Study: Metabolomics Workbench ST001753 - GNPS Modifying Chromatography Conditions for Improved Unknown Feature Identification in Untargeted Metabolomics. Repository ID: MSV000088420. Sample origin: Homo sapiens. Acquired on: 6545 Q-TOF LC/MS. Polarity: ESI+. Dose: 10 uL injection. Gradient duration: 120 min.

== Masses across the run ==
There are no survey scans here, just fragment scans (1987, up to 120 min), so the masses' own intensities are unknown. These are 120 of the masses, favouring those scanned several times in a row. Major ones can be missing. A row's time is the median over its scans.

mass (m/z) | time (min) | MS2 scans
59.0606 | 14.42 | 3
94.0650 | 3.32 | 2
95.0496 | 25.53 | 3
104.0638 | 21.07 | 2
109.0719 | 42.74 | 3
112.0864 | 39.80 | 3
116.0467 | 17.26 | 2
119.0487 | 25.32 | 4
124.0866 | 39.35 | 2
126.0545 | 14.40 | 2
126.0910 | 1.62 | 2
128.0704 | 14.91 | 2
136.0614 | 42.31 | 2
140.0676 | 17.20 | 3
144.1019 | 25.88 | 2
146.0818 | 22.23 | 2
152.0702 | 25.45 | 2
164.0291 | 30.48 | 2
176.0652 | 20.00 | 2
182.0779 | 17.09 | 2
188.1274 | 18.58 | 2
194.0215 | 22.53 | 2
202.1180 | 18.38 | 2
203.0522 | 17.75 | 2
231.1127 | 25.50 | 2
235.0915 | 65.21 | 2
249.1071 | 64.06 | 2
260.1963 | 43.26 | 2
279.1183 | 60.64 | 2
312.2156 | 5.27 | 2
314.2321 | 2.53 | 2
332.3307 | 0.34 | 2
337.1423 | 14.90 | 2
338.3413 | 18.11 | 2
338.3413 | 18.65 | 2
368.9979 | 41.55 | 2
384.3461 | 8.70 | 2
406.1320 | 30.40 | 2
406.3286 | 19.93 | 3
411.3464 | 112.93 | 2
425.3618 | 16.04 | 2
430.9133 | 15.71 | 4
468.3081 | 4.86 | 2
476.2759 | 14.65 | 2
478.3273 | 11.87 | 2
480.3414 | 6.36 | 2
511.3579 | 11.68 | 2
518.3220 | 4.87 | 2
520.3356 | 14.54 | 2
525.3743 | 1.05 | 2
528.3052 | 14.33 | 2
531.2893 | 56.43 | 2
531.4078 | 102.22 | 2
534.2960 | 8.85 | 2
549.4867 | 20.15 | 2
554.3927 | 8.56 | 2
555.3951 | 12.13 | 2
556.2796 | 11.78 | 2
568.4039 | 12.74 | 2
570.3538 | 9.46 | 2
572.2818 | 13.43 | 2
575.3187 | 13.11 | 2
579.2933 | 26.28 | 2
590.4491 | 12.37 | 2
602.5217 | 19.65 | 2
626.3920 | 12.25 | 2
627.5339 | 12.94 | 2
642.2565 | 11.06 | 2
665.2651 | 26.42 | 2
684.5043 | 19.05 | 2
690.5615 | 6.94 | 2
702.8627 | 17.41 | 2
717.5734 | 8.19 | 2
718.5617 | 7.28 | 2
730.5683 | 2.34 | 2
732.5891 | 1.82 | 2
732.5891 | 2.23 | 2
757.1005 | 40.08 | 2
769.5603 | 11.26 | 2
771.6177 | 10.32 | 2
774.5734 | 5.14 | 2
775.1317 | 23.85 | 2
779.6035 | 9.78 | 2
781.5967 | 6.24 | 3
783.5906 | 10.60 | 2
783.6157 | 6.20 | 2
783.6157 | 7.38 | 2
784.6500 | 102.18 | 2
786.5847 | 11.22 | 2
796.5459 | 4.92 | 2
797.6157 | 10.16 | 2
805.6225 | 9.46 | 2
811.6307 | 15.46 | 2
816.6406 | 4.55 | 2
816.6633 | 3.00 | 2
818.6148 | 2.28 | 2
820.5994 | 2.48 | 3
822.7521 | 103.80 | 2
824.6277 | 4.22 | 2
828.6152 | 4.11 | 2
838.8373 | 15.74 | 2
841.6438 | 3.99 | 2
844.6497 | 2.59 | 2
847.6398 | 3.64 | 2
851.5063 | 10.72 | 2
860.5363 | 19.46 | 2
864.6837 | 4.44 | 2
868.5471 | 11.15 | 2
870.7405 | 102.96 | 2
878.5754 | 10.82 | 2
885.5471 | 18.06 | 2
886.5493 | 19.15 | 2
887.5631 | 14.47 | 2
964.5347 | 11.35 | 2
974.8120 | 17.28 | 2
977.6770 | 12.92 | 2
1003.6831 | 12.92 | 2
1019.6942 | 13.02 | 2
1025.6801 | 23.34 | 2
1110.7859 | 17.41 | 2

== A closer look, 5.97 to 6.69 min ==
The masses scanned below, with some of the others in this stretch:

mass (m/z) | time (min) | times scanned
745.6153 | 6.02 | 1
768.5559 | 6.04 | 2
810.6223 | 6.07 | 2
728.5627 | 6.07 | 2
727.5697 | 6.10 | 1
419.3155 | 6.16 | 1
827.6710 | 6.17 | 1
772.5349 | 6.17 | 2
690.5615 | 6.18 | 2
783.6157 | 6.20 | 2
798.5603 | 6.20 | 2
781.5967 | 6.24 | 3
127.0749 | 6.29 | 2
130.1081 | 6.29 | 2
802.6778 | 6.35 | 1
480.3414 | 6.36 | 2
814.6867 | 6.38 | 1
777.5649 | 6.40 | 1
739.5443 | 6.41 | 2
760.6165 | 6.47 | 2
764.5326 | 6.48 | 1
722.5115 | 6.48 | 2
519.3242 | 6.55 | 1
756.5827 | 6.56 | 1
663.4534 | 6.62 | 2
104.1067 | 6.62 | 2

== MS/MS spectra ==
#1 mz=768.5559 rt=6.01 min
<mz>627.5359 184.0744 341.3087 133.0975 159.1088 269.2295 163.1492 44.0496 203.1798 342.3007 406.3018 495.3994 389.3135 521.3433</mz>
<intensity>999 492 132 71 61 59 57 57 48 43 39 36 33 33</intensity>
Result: Tentative composition C43H79NO8P+. (p = 0.61) Class: Glycerophospholipids.

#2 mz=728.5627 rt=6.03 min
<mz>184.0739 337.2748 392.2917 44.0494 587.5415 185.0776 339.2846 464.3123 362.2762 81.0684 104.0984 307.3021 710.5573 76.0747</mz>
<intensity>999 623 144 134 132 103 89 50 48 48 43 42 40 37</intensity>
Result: Composition C41H79NO7P+; not identified further. (p = 0.94) Class: Glycerophospholipids.

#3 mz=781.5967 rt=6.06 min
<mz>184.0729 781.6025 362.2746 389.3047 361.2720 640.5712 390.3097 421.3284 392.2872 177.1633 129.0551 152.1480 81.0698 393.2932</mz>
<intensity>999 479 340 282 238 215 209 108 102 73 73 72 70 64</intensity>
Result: Low-mass fragments fit 129.0551 C6H9O3+, 81.0698 C6H9+.

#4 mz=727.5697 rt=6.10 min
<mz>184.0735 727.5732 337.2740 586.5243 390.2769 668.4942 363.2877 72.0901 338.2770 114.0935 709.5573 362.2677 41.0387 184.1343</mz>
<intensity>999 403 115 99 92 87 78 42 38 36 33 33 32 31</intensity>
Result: sphingomyelin; SM 36:3;O2; C41H79N2O6P; [M+H]+.

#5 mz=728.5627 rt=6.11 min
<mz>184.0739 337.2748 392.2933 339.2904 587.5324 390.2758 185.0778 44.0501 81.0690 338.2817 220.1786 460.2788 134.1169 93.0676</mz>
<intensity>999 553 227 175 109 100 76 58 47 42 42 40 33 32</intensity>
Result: Composition C41H79NO7P+; not identified further. (p = 0.94) Class: Glycerophospholipids.

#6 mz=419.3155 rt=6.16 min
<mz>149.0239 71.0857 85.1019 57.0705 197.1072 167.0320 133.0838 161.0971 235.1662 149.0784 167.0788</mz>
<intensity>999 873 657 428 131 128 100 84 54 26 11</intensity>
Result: Low-mass fragments fit 85.1019 C6H13+, 71.0857 C5H11+, 57.0705 C4H9+.

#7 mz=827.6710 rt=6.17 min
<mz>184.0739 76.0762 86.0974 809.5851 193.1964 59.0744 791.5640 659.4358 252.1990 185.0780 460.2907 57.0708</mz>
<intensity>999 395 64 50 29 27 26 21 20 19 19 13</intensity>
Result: Low-mass fragments fit 86.0974 C5H12N+, 76.0762 C3H10NO+.

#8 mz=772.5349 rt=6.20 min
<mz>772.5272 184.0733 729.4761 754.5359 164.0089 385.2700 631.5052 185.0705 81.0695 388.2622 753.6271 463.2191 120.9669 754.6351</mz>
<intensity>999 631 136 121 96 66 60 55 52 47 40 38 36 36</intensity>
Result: Low-mass fragments fit 81.0695 C6H9+.

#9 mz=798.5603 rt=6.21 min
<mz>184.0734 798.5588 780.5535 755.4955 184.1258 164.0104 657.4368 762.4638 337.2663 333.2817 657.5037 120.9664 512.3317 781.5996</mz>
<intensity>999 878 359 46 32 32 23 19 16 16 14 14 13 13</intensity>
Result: C44H81NO9P+; most likely C44H80NO9P as [M+H]+. No structure assigned. (p = 0.86) Class: Glycerophospholipids.

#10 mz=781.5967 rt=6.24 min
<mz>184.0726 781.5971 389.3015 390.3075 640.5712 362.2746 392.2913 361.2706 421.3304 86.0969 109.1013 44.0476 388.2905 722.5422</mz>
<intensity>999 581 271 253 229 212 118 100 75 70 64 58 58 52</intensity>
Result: Low-mass fragments fit 109.1013 C8H13+, 86.0969 C5H12N+.

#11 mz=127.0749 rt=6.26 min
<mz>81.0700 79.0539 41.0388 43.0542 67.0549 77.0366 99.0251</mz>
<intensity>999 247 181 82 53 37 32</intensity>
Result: C7H11O2+; most likely C7H10O2 as [M+H]+. No structure assigned. (p = 0.90)

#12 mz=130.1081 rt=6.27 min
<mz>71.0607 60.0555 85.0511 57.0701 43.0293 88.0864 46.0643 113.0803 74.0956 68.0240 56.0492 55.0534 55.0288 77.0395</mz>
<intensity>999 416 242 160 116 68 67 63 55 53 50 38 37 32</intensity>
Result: C4H12N5+; most likely C4H11N5 as [M+H]+. No structure assigned. (p = 0.96) Class: Organonitrogen compounds.

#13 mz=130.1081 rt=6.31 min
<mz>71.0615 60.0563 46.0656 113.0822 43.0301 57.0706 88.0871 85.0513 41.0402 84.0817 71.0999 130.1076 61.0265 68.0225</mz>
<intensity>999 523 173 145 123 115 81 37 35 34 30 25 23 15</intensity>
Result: C4H12N5+; most likely C4H11N5 as [M+H]+. No structure assigned.

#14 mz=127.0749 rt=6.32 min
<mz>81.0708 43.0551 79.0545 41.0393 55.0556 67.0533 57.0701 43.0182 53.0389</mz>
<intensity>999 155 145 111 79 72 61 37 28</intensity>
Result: C7H11O2+; most likely C7H10O2 as [M+H]+. No structure assigned. (p = 0.91)

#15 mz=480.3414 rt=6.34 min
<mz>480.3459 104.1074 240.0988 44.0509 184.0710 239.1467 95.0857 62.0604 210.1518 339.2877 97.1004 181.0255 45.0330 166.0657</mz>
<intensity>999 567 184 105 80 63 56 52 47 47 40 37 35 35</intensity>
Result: C24H51NO6P+; most likely C24H50NO6P as [M+H]+. No structure assigned. (p = 0.75) Class: Glycerophospholipids.

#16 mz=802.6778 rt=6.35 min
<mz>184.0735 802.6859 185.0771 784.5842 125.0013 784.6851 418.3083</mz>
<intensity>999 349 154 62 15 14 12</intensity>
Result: Tentatively the lipid SM 40:2;O2 (C45H89N2O6P, [M+NH4]+). Another ion of the same compound would help confirm this. (p = 0.53)

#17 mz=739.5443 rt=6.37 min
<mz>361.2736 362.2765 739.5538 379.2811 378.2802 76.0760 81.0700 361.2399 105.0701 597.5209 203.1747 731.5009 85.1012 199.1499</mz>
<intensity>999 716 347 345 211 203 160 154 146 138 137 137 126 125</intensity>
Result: Low-mass fragments fit 105.0701 C8H9+, 85.1012 C6H13+, 81.0700 C6H9+, 76.0760 C3H10NO+.

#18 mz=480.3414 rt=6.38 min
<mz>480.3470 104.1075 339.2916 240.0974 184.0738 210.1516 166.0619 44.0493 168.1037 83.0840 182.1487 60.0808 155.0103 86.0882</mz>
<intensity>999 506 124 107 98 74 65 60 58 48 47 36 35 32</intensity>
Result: Tentative composition C24H51NO6P+. (p = 0.73) Class: Glycerophospholipids. This scan alone may not settle the call.

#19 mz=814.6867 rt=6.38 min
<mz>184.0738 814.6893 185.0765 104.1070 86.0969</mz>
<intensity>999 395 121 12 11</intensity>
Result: Likely the lipid SM 42:2;O2 (C47H93N2O6P, [M+H]+). What was isolated is the M+1 isotope of that ion. (p = 0.82)

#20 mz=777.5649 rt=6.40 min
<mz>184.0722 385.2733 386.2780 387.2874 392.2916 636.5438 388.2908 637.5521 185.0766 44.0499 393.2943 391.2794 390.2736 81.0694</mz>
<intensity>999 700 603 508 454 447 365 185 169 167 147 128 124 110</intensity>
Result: Low-mass fragments fit 81.0694 C6H9+, 44.0499 C2H6N+.

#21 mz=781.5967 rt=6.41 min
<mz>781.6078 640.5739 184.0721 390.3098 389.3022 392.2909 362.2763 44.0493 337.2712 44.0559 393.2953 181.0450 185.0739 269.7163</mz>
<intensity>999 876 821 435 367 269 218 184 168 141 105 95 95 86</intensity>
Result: Low-mass fragments fit 44.0493 C2H6N+.

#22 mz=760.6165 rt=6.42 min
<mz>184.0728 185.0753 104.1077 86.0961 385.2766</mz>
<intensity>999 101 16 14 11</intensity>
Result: Lipid: PC O-35:1 (C43H86NO7P, [M+H]+).

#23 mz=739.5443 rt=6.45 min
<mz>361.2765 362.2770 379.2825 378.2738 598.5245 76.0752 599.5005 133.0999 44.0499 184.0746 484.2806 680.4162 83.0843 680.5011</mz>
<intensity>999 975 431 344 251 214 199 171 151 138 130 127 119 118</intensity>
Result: Neutral losses: C2H8NO4P to 598.5245. Low-mass fragments fit 76.0752 C3H10NO+, 44.0499 C2H6N+.

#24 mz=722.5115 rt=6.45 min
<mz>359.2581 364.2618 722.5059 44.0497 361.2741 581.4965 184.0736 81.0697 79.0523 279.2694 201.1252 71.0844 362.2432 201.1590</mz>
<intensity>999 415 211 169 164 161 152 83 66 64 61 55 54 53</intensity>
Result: Composition C41H73NO7P+; not identified further. (p = 1.00)

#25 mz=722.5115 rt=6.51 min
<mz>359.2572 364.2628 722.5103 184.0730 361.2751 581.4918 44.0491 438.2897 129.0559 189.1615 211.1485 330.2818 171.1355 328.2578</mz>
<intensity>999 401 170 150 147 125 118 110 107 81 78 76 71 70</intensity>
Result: Composition C41H73NO7P+; not identified further. (p = 0.99) Class: Glycerophospholipids.

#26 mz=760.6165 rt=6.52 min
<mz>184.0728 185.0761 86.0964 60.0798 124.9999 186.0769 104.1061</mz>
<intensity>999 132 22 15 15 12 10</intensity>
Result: Level 3: PC O-35:1 | C43H86NO7P | [M+H]+. Only the total of carbons and double bonds is known.

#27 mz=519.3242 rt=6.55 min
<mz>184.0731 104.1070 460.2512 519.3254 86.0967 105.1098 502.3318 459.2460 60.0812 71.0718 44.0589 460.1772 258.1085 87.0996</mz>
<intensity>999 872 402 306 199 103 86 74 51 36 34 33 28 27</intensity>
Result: Tentative composition C24H50NNaO7P+. What was isolated is the M+1 isotope of that ion. (p = 0.50)

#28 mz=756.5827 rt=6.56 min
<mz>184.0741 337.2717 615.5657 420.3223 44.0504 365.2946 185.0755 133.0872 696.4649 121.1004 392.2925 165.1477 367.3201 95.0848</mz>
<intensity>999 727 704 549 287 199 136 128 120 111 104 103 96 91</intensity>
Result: Neutral losses: C2H8NO4P to 615.5657. Low-mass fragments fit 121.1004 C9H13+, 95.0848 C7H11+, 44.0504 C2H6N+.

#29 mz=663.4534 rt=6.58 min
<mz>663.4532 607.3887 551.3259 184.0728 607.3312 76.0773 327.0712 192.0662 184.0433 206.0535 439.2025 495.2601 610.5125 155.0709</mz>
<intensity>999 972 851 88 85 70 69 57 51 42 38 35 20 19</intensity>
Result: Tentatively Tris(2,4-di-tert-butylphenyl)phosphate, CC(C)(C)c1ccc(OP(=O)(Oc2ccc(C(C)(C)C)cc2C(C)(C)C)Oc2ccc(C(C)(C)C)cc2C(C)(C)C)c(C(C)(C)C)c1 or a related isomer (C42H63O4P, [M+H]+). (p = 0.62).
Structure candidates for C42H63O4P [M+H]+, most likely first: 0.15 Tris(2,4-di-tert-butylphenyl)phosphate, CC(C)(C)c1ccc(OP(=O)(Oc2ccc(C(C)(C)C)cc2C(C)(C)C)Oc2ccc(C(C)(C)C)cc2C(C)(C)C)c(C(C)(C)C)c1 | 0.06 tris(3,4-ditert-butylphenyl) phosphate, CC(C)(C)c1ccc(OP(=O)(Oc2ccc(C(C)(C)C)c(C(C)(C)C)c2)Oc2ccc(C(C)(C)C)c(C(C)(C)C)c2)cc1C(C)(C)C | 0.05 tris(3,5-ditert-butylphenyl) phosphate, CC(C)(C)c1cc(OP(=O)(Oc2cc(C(C)(C)C)cc(C(C)(C)C)c2)Oc2cc(C(C)(C)C)cc(C(C)(C)C)c2)cc(C(C)(C)C)c1 | 0.05 tris(2,6-ditert-butylphenyl) phosphate, CC(C)(C)c1cccc(C(C)(C)C)c1OP(=O)(Oc1c(C(C)(C)C)cccc1C(C)(C)C)Oc1c(C(C)(C)C)cccc1C(C)(C)C | 0.04 tris(2,5-ditert-butylphenyl) phosphate, CC(C)(C)c1ccc(C(C)(C)C)c(OP(=O)(Oc2cc(C(C)(C)C)ccc2C(C)(C)C)Oc2cc(C(C)(C)C)ccc2C(C)(C)C)c1 | 0.65 not listed

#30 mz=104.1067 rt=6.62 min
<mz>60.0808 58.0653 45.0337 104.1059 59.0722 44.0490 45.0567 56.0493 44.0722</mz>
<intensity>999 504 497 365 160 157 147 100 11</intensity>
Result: C5H14NO, seen as [M]+. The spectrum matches Choline, C[N+](C)(C)CCO (MSI level 2).

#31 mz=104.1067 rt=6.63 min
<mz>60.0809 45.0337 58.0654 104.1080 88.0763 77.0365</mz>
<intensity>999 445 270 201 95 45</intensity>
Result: [M]+ of C5H14NO; probably Choline, C[N+](C)(C)CCO or a near isomer. (p = 0.86). Class: Organonitrogen compounds.
Structure candidates for C5H14NO [M]+, most likely first: 0.47 Choline, C[N+](C)(C)CCO | 0.53 not listed

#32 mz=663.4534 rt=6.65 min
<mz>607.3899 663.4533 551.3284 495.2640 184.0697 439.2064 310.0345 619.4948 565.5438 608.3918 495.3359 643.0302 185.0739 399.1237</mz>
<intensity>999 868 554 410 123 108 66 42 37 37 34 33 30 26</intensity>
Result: [M+H]+ of C42H63O4P; best candidate, uncertain: Tris(2,4-di-tert-butylphenyl)phosphate, CC(C)(C)c1ccc(OP(=O)(Oc2ccc(C(C)(C)C)cc2C(C)(C)C)Oc2ccc(C(C)(C)C)cc2C(C)(C)C)c(C(C)(C)C)c1. This scan alone may not settle the call. (p = 0.59).
Structure candidates for C42H63O4P [M+H]+, most likely first: 0.59 Tris(2,4-di-tert-butylphenyl)phosphate, CC(C)(C)c1ccc(OP(=O)(Oc2ccc(C(C)(C)C)cc2C(C)(C)C)Oc2ccc(C(C)(C)C)cc2C(C)(C)C)c(C(C)(C)C)c1 | 0.41 not listed

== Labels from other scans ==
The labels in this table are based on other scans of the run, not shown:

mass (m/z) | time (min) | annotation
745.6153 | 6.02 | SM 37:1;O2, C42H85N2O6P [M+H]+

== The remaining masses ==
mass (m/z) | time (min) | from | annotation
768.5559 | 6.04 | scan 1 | tentatively C43H79NO8P+
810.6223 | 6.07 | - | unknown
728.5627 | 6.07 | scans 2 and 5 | C41H79NO7P+
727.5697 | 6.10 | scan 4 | SM 36:3;O2, C41H79N2O6P [M+H]+
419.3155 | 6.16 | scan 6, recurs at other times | unknown (perhaps background, or a peak's tail)
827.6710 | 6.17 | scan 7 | unknown
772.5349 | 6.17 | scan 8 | unknown
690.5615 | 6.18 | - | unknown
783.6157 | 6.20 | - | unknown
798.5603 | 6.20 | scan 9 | probably C44H80NO9P [M+H]+
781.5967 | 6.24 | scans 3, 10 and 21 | unknown
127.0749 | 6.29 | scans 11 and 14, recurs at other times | probably C7H10O2 [M+H]+ (perhaps background, or a peak's tail)
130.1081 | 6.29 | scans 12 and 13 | probably C4H11N5 [M+H]+
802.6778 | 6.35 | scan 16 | tentatively SM 40:2;O2, C45H89N2O6P [M+NH4]+
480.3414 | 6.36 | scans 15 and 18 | probably C24H50NO6P [M+H]+
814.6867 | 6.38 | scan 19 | perhaps an isotope peak of C47H94N2O6P+
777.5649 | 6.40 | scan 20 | unknown
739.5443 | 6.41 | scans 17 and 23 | unknown
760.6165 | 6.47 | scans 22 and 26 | PC O-35:1, C43H86NO7P [M+H]+
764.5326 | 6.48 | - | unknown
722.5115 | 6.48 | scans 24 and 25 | C41H73NO7P+
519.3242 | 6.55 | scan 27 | perhaps an isotope peak of C24H50NNaO7P+
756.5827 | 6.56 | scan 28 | unknown
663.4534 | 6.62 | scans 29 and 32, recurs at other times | tentatively Tris(2,4-di-tert-butylphenyl)phosphate or an isomer, C42H63O4P [M+H]+, usually a lab contaminant (perhaps background, or a peak's tail)
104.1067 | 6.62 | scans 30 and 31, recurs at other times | putatively Choline, C5H14NO [M]+ (perhaps background, or a peak's tail)